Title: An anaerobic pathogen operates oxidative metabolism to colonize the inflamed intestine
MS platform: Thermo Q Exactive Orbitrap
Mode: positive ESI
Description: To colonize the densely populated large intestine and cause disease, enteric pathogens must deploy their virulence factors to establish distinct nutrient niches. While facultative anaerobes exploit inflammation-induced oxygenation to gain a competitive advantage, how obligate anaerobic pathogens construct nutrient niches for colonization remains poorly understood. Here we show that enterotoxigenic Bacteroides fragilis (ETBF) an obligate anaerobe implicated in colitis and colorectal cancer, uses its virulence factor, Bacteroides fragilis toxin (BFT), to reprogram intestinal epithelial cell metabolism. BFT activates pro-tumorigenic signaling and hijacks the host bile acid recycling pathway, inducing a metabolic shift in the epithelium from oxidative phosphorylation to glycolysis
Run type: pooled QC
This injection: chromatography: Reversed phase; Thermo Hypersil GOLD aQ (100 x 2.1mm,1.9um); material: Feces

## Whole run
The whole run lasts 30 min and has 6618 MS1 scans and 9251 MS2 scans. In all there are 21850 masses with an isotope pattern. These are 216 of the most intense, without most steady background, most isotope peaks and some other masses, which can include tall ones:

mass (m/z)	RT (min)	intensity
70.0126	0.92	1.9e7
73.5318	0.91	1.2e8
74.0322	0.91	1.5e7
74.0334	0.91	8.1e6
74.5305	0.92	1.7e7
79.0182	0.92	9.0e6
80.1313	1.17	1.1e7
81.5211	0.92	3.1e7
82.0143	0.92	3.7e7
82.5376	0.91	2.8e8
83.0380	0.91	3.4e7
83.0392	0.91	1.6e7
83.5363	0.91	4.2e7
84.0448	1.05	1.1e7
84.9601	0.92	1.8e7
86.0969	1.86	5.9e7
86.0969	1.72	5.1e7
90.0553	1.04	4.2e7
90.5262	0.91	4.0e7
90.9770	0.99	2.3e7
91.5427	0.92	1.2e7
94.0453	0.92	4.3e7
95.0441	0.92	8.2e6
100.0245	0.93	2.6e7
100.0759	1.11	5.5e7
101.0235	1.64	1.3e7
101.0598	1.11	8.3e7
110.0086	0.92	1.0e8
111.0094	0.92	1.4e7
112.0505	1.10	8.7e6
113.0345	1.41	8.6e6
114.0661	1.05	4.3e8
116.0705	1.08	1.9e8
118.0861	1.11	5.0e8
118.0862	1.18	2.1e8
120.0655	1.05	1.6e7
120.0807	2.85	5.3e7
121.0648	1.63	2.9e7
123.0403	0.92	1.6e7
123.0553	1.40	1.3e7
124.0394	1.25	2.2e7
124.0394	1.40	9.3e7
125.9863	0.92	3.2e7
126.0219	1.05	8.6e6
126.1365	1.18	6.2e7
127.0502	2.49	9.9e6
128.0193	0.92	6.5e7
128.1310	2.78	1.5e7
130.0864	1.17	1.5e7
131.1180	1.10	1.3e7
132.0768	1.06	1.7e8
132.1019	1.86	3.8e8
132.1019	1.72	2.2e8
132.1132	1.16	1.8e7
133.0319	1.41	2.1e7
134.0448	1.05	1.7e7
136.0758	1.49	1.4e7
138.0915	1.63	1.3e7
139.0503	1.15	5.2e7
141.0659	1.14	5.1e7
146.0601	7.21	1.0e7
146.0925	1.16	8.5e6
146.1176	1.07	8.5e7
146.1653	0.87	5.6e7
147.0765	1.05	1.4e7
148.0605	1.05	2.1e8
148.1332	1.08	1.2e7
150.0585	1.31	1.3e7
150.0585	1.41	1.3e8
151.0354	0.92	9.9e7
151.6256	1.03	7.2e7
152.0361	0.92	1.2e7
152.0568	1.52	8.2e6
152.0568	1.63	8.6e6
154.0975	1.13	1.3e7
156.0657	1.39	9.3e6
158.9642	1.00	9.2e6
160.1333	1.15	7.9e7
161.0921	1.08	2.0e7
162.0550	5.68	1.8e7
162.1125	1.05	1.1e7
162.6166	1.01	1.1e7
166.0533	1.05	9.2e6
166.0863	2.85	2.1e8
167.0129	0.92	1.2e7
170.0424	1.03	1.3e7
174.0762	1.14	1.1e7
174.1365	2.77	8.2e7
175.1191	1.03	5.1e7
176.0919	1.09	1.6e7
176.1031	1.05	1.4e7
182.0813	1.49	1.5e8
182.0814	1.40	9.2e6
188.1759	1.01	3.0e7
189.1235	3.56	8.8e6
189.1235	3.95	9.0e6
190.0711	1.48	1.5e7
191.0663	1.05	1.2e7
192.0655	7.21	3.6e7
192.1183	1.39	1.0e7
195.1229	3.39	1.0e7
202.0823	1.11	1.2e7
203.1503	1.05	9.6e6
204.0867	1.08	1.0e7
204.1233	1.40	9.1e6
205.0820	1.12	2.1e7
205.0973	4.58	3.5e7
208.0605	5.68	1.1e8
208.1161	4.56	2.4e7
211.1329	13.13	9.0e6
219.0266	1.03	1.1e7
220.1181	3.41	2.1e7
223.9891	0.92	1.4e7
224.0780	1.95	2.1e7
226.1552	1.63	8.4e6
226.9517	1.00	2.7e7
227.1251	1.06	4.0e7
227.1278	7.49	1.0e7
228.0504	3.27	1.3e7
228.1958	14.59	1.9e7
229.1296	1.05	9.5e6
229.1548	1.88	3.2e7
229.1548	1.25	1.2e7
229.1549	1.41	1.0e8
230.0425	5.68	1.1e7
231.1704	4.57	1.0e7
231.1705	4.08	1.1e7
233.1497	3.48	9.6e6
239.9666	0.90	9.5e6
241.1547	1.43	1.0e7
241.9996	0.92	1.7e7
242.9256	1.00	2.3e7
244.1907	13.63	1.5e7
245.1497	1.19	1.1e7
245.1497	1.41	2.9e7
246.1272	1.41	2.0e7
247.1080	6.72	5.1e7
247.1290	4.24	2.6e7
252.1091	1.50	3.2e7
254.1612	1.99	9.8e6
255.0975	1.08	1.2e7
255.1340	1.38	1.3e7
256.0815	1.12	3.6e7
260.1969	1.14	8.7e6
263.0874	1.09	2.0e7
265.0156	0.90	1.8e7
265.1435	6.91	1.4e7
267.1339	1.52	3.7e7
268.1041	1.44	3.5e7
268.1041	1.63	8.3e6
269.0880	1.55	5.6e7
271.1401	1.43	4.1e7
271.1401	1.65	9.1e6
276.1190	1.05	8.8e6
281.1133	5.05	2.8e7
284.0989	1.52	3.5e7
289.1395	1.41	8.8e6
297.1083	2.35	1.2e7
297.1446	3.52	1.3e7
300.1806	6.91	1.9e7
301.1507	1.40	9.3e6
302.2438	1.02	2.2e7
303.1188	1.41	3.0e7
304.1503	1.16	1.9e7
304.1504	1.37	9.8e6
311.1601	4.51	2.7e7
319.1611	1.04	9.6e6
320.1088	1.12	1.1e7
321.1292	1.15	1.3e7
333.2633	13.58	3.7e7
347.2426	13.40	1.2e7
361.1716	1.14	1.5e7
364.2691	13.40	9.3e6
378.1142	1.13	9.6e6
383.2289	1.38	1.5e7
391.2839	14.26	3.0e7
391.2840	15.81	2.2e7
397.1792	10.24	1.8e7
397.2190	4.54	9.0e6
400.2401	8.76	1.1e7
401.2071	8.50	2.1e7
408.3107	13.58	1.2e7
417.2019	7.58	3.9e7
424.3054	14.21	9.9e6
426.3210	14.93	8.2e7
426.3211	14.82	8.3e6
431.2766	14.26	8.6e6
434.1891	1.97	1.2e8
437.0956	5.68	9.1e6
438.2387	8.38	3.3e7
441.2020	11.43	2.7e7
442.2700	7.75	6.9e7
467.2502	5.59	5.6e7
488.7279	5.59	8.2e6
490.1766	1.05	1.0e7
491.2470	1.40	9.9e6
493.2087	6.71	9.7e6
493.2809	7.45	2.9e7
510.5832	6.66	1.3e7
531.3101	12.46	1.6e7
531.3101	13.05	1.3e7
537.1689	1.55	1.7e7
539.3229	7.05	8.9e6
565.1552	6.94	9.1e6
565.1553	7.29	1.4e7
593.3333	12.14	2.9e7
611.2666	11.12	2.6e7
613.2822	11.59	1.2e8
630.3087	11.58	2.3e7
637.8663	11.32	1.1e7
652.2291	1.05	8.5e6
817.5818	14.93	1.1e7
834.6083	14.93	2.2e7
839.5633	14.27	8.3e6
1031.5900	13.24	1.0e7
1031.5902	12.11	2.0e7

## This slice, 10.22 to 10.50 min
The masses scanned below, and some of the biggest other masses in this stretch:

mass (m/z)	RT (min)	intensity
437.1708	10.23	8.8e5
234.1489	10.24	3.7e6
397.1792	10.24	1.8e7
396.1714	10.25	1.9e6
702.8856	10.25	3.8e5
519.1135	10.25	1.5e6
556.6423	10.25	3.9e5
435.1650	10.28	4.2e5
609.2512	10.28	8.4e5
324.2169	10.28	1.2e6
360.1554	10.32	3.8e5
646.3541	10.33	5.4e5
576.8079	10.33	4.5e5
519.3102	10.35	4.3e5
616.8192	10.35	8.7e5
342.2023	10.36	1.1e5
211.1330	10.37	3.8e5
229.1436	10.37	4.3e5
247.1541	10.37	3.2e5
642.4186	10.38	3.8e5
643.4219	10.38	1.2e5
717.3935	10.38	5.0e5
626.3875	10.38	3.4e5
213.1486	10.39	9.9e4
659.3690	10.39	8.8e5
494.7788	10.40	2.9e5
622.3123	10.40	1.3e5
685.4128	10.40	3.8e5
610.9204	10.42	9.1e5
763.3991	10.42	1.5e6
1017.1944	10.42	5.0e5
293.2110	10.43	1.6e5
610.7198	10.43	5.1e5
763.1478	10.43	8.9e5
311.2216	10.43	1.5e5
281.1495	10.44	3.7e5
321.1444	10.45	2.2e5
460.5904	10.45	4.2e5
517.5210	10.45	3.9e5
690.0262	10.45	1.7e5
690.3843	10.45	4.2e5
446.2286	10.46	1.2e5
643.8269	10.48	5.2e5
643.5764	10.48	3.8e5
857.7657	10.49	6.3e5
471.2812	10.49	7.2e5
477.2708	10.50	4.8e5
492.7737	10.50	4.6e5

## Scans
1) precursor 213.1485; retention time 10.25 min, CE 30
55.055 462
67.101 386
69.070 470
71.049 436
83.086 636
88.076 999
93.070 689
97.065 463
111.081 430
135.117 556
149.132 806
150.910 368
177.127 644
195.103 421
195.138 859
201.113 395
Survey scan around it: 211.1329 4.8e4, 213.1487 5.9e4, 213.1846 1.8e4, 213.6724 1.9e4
The ion is C12H21O3+. Estimated probability 0.99.
Assigned peaks:
195.138 C12H19O2+
177.127 C12H17O+
149.132 C11H17+
135.117 C10H15+
111.081 C7H11O+
97.065 C6H9O+
93.070 C7H9+
83.086 C6H11+
71.049 C4H7O+
69.070 C5H9+
55.055 C4H7+
Ranked candidates for C12H20O3 [M+H]+:
oxacyclotridecane-2,3-dione, O=C1CCCCCCCCCCOC1=O 0.09
oxacyclotridecane-2,9-dione, O=C1CCCCCCC(=O)OCCCC1 0.06
oxacyclotridecane-2,5-dione, O=C1CCCCCCCCOC(=O)CC1 0.05
not listed 0.80

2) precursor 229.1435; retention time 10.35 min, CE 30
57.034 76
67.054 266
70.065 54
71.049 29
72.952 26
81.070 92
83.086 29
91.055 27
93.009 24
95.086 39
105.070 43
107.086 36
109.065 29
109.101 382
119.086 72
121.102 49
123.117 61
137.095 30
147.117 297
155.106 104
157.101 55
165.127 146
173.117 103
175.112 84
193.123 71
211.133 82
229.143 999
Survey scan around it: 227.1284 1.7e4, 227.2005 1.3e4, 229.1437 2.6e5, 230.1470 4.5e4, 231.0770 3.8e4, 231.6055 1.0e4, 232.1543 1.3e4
The ion is best explained as C12H21O4+.
Assigned peaks:
229.143 precursor
211.133 C12H19O3+
193.123 C12H17O2+
175.112 C12H15O+
173.117 C9H17O3+
165.127 C11H17O+
157.101 C12H13+
155.106 C9H15O2+
147.117 C11H15+
137.095 C9H13O+
123.117 C9H15+
121.102 C9H13+
119.086 C9H11+
109.101 C8H13+
109.065 C7H9O+
107.086 C8H11+
105.070 C8H9+
95.086 C7H11+
91.055 C7H7+
83.086 C6H11+
81.070 C6H9+
71.049 C4H7O+
67.054 C5H7+
57.034 C3H5O+

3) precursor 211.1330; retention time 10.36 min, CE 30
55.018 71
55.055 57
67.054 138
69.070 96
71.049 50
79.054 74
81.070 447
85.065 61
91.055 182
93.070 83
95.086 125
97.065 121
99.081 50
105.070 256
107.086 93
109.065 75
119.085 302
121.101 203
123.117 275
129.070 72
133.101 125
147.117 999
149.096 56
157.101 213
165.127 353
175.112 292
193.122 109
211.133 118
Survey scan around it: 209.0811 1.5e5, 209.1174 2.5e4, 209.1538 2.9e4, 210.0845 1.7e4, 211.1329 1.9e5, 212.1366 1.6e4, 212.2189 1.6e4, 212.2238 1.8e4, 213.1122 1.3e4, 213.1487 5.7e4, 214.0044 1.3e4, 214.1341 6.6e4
Appears at about the same time as scan 2, which has this ion among its fragments, so it may be a piece broken off in the ion source. From this scan alone: The ion is C12H19O3+. Possibly formed in the source. Estimated probability 1.00.
Assigned peaks:
211.133 precursor
193.122 C12H17O2+
175.112 C12H15O+
165.127 C11H17O+
157.101 C12H13+
149.096 C10H13O+
147.117 C11H15+
133.101 C10H13+
129.070 C10H9+
123.117 C9H15+
121.101 C9H13+
119.085 C9H11+
109.065 C7H9O+
107.086 C8H11+
105.070 C8H9+
99.081 C6H11O+
97.065 C6H9O+
95.086 C7H11+
93.070 C7H9+
91.055 C7H7+
85.065 C5H9O+
81.070 C6H9+
79.054 C6H7+
71.049 C4H7O+
69.070 C5H9+
67.054 C5H7+
55.055 C4H7+
55.018 C3H3O+

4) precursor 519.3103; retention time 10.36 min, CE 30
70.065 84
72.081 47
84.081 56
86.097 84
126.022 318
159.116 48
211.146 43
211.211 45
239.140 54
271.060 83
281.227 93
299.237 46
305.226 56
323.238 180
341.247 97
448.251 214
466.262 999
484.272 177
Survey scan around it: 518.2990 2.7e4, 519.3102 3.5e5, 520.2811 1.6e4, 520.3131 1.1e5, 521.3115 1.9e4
Likely formula C25H43NO7S ([M+NH4]+, ion C25H47N2O7S+). Estimated probability 0.94.
Assigned peaks:
484.272 C25H42NO6S+
466.262 C25H40NO5S+
448.251 C25H38NO4S+
341.247 C23H33O2+
323.238 C23H31O+
281.227 C21H29+
159.116 C12H15+
126.022 C2H8NO3S+
86.097 C5H12N+
84.081 C5H10N+
72.081 C4H10N+
70.065 C4H8N+
Ranked candidates for C25H43NO7S [M+NH4]+:
CC(CC(=O)NCCS(=O)(=O)O)C1CCC2C3C(O)C(O)C4CC(O)CCC4(C)C3CCC12C (in silico) 0.15
CC(CC(=O)NCCS(=O)(=O)O)C1CCC2C3C(O)CC4CC(O)CCC4(C)C3CC(O)C12C 0.05
not listed 0.80

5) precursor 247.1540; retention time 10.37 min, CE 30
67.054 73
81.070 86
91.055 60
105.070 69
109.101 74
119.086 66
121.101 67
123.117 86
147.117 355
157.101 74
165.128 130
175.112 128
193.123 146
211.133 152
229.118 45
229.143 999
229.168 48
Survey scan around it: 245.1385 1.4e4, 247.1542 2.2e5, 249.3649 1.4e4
Likely formula C12H22O5 ([M+H]+, ion C12H23O5+). Estimated probability 0.98.
Assigned peaks:
229.143 C12H21O4+
211.133 C12H19O3+
193.123 C12H17O2+
175.112 C12H15O+
165.128 C11H17O+
157.101 C12H13+
147.117 C11H15+
123.117 C9H15+
121.101 C9H13+
119.086 C9H11+
109.101 C8H13+
105.070 C8H9+
91.055 C7H7+
81.070 C6H9+
67.054 C5H7+

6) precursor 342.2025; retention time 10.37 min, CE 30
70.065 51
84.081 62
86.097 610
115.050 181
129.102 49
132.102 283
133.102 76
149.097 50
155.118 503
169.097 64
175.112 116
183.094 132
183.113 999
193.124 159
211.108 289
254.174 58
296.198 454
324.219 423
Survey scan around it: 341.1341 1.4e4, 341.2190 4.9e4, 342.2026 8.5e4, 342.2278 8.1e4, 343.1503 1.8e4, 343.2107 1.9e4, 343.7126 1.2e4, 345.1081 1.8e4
The ion is C16H28N3O5+. Estimated probability 0.99.
Assigned peaks:
296.198 C15H26N3O3+
211.108 C10H15N2O3+
183.113 C9H15N2O2+
175.112 C12H15O+
169.097 C8H13N2O2+
155.118 C8H15N2O+
149.097 C10H13O+
133.102 C10H13+
132.102 C6H14NO2+
129.102 C6H13N2O+
115.050 C4H7N2O2+
86.097 C5H12N+
84.081 C5H10N+
70.065 C4H8N+

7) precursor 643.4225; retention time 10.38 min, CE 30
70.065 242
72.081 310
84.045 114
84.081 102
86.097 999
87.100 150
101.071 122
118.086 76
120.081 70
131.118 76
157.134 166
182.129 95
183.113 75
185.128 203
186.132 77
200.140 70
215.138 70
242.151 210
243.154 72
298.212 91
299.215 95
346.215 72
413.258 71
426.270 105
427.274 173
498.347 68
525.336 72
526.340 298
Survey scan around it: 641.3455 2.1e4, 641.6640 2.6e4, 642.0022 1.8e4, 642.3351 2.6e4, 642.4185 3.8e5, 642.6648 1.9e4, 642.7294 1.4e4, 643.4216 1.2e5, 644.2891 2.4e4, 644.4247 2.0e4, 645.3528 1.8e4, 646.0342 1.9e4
Likely formula C30H55N7O8 ([M+H]+, ion C30H56N7O8+). Estimated probability 0.90. Likely class: Carboxylic acids and derivatives. What was isolated is the M+1 isotope of that ion.

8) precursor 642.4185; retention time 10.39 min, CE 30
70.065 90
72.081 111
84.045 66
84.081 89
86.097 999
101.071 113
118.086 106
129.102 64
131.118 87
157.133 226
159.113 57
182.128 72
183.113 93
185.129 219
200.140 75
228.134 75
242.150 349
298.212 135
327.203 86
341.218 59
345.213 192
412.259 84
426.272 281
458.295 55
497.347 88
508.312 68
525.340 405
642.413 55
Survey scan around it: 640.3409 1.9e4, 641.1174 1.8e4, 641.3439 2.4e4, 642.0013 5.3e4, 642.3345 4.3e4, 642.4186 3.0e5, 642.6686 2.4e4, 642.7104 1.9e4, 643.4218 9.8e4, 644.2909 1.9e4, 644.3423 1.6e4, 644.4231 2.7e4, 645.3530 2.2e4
Likely formula C30H55N7O8 ([M+H]+, ion C30H56N7O8+). Estimated probability 0.94.
Assigned peaks:
642.413 precursor
525.340 C25H45N6O6+
508.312 C25H42N5O6+
458.295 C16H40N7O8+
426.272 C20H36N5O5+
345.213 C15H29N4O5+
327.203 C15H27N4O4+
298.212 C15H28N3O3+
242.150 C11H20N3O3+
228.134 C10H18N3O3+
200.140 C9H18N3O2+
185.129 C9H17N2O2+
183.113 C9H15N2O2+
182.128 C9H16N3O+
159.113 C7H15N2O2+
157.133 C8H17N2O+
131.118 C6H15N2O+
129.102 C6H13N2O+
118.086 C5H12NO2+
101.071 C4H9N2O+
86.097 C5H12N+
84.081 C5H10N+
84.045 C4H6NO+
72.081 C4H10N+
70.065 C4H8N+

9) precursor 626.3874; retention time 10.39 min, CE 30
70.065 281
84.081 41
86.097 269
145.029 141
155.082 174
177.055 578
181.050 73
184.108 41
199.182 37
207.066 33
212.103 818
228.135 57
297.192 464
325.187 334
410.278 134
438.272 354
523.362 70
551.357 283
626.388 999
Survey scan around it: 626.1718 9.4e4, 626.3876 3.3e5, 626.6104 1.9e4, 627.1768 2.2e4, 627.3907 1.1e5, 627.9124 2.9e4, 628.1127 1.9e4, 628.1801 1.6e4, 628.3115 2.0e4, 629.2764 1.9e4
Likely formula C29H51N7O8 ([M+H]+, ion C29H52N7O8+). Estimated probability 0.98.
Assigned peaks:
626.388 precursor
438.272 C21H36N5O5+
410.278 C22H38N2O5+•
325.187 C15H25N4O4+
297.192 C14H25N4O3+
212.103 C9H14N3O3+
184.108 C8H14N3O2+
181.050 C9H9O4+
177.055 C10H9O3+
155.082 C7H11N2O2+
145.029 C9H5O2+
86.097 C5H12N+
84.081 C5H10N+
70.065 C4H8N+

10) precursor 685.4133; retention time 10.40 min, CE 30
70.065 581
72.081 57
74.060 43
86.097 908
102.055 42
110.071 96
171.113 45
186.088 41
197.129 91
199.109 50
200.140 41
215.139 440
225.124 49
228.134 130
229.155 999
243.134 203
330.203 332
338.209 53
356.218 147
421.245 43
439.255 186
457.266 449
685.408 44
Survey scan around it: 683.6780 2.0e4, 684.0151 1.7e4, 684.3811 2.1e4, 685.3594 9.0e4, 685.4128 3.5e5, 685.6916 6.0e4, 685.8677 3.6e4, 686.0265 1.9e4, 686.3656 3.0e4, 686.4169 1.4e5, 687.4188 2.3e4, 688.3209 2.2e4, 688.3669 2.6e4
Likely formula C32H56N6O10 ([M+H]+, ion C32H57N6O10+). Estimated probability 0.97.
Assigned peaks:
685.408 precursor
457.266 C21H37N4O7+
356.218 C17H30N3O5+
330.203 C15H28N3O5+
243.134 C11H19N2O4+
229.155 C11H21N2O3+
228.134 C10H18N3O3+
225.124 C11H17N2O3+
215.139 C10H19N2O3+
200.140 C9H18N3O2+
199.109 C9H15N2O3+
197.129 C10H17N2O2+
186.088 C7H12N3O3+
171.113 C8H15N2O2+
110.071 C5H8N3+
102.055 C4H8NO2+
86.097 C5H12N+
74.060 C3H8NO+
72.081 C4H10N+
70.065 C4H8N+

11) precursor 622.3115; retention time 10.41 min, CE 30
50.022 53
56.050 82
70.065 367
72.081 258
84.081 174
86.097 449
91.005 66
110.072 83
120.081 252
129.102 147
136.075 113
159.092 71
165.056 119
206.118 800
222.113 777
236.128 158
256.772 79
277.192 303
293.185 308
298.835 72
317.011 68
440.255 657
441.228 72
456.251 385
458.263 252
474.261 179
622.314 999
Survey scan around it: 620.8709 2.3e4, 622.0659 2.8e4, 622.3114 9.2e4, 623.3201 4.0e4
Small ions: 159.092 C10H11N2+, 129.102 C6H13N2O+, 120.081 C8H10N+, 110.072 C5H8N3+, 86.097 C5H12N+, 84.081 C5H10N+, 72.081 C4H10N+, 70.065 C4H8N+, 56.050 C3H6N+. No formula scored well. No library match.

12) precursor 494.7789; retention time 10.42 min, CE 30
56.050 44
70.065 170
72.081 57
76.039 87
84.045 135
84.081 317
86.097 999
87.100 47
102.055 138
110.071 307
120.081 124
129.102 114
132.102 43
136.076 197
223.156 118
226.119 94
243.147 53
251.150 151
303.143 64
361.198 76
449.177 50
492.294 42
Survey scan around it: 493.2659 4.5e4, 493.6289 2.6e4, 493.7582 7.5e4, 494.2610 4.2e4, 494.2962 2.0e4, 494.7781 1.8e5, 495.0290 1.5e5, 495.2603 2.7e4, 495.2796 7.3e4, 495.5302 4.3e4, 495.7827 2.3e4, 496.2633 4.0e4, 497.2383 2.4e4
Small ions: 136.076 C8H10NO+, 129.102 C6H13N2O+, 120.081 C8H10N+, 110.071 C5H8N3+, 102.055 C4H8NO2+, 86.097 C5H12N+, 84.081 C5H10N+, 84.045 C4H6NO+, 76.039 C2H6NO2+, 72.081 C4H10N+, 70.065 C4H8N+. No formula scored well. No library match. The spectrum may be mixed.

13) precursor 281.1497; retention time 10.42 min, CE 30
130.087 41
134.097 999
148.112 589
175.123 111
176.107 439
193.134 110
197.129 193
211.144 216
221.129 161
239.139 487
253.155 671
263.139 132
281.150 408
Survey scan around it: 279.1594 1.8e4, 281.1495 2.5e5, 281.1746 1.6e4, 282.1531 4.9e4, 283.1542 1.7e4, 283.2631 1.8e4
Likely formula C14H20N2O4 ([M+H]+, ion C14H21N2O4+). Estimated probability 0.72.
Assigned peaks:
281.150 precursor
263.139 C14H19N2O3+
253.155 C13H21N2O3+
239.139 C12H19N2O3+
221.129 C12H17N2O2+
211.144 C11H19N2O2+
197.129 C10H17N2O2+
193.134 C11H17N2O+
176.107 C11H14NO+
175.123 C11H15N2+
148.112 C10H14N+
134.097 C9H12N+
130.087 C6H12NO2+
Ranked candidates for C14H20N2O4 [M+H]+:
CC(=O)NC(CCCCn1c(C)ccc1C=O)C(=O)O (in silico) 0.14
CC(=O)NC1C=CC(CCC(NC(C)=O)C(=O)O)C=C1 0.09
CC(=O)NC(CCCCn1cccc1C(C)=O)C(=O)O (in silico) 0.04
not listed 0.73

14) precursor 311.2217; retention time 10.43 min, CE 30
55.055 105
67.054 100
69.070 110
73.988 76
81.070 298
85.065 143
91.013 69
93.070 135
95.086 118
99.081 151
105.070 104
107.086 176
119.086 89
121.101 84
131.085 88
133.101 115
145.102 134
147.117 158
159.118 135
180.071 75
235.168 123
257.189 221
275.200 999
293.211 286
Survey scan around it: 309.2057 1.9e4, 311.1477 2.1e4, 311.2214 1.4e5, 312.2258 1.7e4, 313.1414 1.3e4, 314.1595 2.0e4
The ion is C18H31O4+. Estimated probability 1.00.
Assigned peaks:
293.211 C18H29O3+
275.200 C18H27O2+
257.189 C18H25O+
159.118 C12H15+
147.117 C11H15+
145.102 C11H13+
133.101 C10H13+
131.085 C10H11+
121.101 C9H13+
119.086 C9H11+
107.086 C8H11+
105.070 C8H9+
99.081 C6H11O+
95.086 C7H11+
93.070 C7H9+
85.065 C5H9O+
81.070 C6H9+
69.070 C5H9+
67.054 C5H7+
55.055 C4H7+

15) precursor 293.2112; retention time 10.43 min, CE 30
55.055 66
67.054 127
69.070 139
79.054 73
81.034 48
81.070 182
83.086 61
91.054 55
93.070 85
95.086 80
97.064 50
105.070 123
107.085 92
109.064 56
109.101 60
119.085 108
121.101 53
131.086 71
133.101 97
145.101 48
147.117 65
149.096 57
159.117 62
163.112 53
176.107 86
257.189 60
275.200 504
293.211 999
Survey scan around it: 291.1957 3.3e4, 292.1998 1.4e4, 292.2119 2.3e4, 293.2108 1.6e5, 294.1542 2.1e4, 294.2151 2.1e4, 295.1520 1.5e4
Appears at about the same time as scan 14, whose fragments include this mass, so it may be a piece formed before the scan. Going by this scan only: Likely formula C18H28O3 ([M+H]+, ion C18H29O3+). Estimated probability 0.79.
Assigned peaks:
293.211 precursor
163.112 C11H15O+
159.117 C12H15+
149.096 C10H13O+
147.117 C11H15+
145.101 C11H13+
133.101 C10H13+
131.086 C10H11+
121.101 C9H13+
119.085 C9H11+
109.101 C8H13+
109.064 C7H9O+
107.085 C8H11+
105.070 C8H9+
97.064 C6H9O+
95.086 C7H11+
93.070 C7H9+
91.054 C7H7+
83.086 C6H11+
81.070 C6H9+
81.034 C5H5O+
79.054 C6H7+
69.070 C5H9+
67.054 C5H7+
55.055 C4H7+

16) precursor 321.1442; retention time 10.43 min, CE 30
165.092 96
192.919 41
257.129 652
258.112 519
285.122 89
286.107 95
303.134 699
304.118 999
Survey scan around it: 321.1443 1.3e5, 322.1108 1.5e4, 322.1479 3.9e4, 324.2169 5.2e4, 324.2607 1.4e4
The ion is C16H21N2O5+. Estimated probability 1.00.
Assigned peaks:
304.118 C16H18NO5+
303.134 C16H19N2O4+
286.107 C16H16NO4+
258.112 C15H16NO3+
257.129 C15H17N2O2+

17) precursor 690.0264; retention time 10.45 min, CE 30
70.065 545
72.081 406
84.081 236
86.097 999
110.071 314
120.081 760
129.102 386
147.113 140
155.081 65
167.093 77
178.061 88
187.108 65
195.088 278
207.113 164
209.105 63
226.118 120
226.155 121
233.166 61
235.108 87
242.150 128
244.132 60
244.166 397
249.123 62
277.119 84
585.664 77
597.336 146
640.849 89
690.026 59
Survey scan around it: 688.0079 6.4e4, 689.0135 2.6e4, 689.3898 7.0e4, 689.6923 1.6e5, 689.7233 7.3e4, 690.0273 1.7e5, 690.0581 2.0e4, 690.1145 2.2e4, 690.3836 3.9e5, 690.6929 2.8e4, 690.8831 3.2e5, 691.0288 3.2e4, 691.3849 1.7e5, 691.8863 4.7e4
Small ions: 147.113 C6H15N2O2+, 129.102 C6H13N2O+, 120.081 C8H10N+, 110.071 C5H8N3+, 86.097 C5H12N+, 84.081 C5H10N+, 72.081 C4H10N+, 70.065 C4H8N+. No formula scored well. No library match. The spectrum may be mixed.

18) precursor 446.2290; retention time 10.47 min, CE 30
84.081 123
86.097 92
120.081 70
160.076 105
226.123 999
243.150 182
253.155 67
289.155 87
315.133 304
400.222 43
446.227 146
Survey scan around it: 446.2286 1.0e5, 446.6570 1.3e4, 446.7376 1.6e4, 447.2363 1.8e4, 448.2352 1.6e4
Formula only (level 4): C23H31N3O6, [M+H]+.
Assigned peaks:
446.227 precursor
315.133 C17H19N2O4+
289.155 C16H21N2O3+
253.155 C13H21N2O3+
243.150 C15H19N2O+
226.123 C15H16NO+
160.076 C10H10NO+
120.081 C8H10N+
86.097 C5H12N+
84.081 C5H10N+

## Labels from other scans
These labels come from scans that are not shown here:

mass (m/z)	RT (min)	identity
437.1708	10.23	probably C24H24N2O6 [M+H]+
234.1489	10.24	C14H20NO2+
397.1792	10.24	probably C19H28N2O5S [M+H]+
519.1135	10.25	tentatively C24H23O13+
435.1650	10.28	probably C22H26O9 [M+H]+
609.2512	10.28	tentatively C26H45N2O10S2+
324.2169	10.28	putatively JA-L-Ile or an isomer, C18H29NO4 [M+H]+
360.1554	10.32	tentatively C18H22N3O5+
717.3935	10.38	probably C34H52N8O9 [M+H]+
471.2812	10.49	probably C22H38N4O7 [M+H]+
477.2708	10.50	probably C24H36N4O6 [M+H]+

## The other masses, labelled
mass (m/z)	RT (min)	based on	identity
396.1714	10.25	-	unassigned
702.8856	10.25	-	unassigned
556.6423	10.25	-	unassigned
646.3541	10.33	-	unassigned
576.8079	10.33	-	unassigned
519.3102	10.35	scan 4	probably C25H43NO7S [M+NH4]+
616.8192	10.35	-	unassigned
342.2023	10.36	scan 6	C16H28N3O5+
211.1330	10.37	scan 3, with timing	probably [M+H-2H2O]+ of the molecule that gives 247.1541 (C12H22O5)
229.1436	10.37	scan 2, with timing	probably [M+H-H2O]+ of the molecule that gives 247.1541 (C12H22O5)
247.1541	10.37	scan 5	probably C12H22O5 [M+H]+
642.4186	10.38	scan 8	probably C30H55N7O8 [M+H]+
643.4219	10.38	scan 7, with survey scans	probably an isotope peak of 642.4186
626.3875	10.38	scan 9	probably C29H51N7O8 [M+H]+
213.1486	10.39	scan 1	C12H21O3+
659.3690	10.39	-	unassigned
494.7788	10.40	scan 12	unassigned
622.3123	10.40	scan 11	unassigned
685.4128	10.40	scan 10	probably C32H56N6O10 [M+H]+
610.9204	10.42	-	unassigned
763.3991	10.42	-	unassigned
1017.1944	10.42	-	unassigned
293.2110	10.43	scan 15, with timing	C18H29O3+, probably an in-source fragment of the molecule that gives 311.2216 (C18H31O4+)
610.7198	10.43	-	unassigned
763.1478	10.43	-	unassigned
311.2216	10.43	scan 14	C18H31O4+
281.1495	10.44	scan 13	probably C14H20N2O4 [M+H]+
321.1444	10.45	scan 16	C16H21N2O5+
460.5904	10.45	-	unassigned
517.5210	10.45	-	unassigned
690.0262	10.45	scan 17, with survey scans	probably an isotope peak of 689.6923
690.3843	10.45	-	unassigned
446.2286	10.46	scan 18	probably C23H31N3O6 [M+H]+
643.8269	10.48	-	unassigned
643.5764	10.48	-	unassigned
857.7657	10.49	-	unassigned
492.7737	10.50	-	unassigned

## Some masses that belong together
- At 10.37 min, 3 masses probably come from one molecule, C12H22O5: 247.1541 [M+H]+, 229.1436 [M+H-H2O]+ and 211.1330 [M+H-2H2O]+.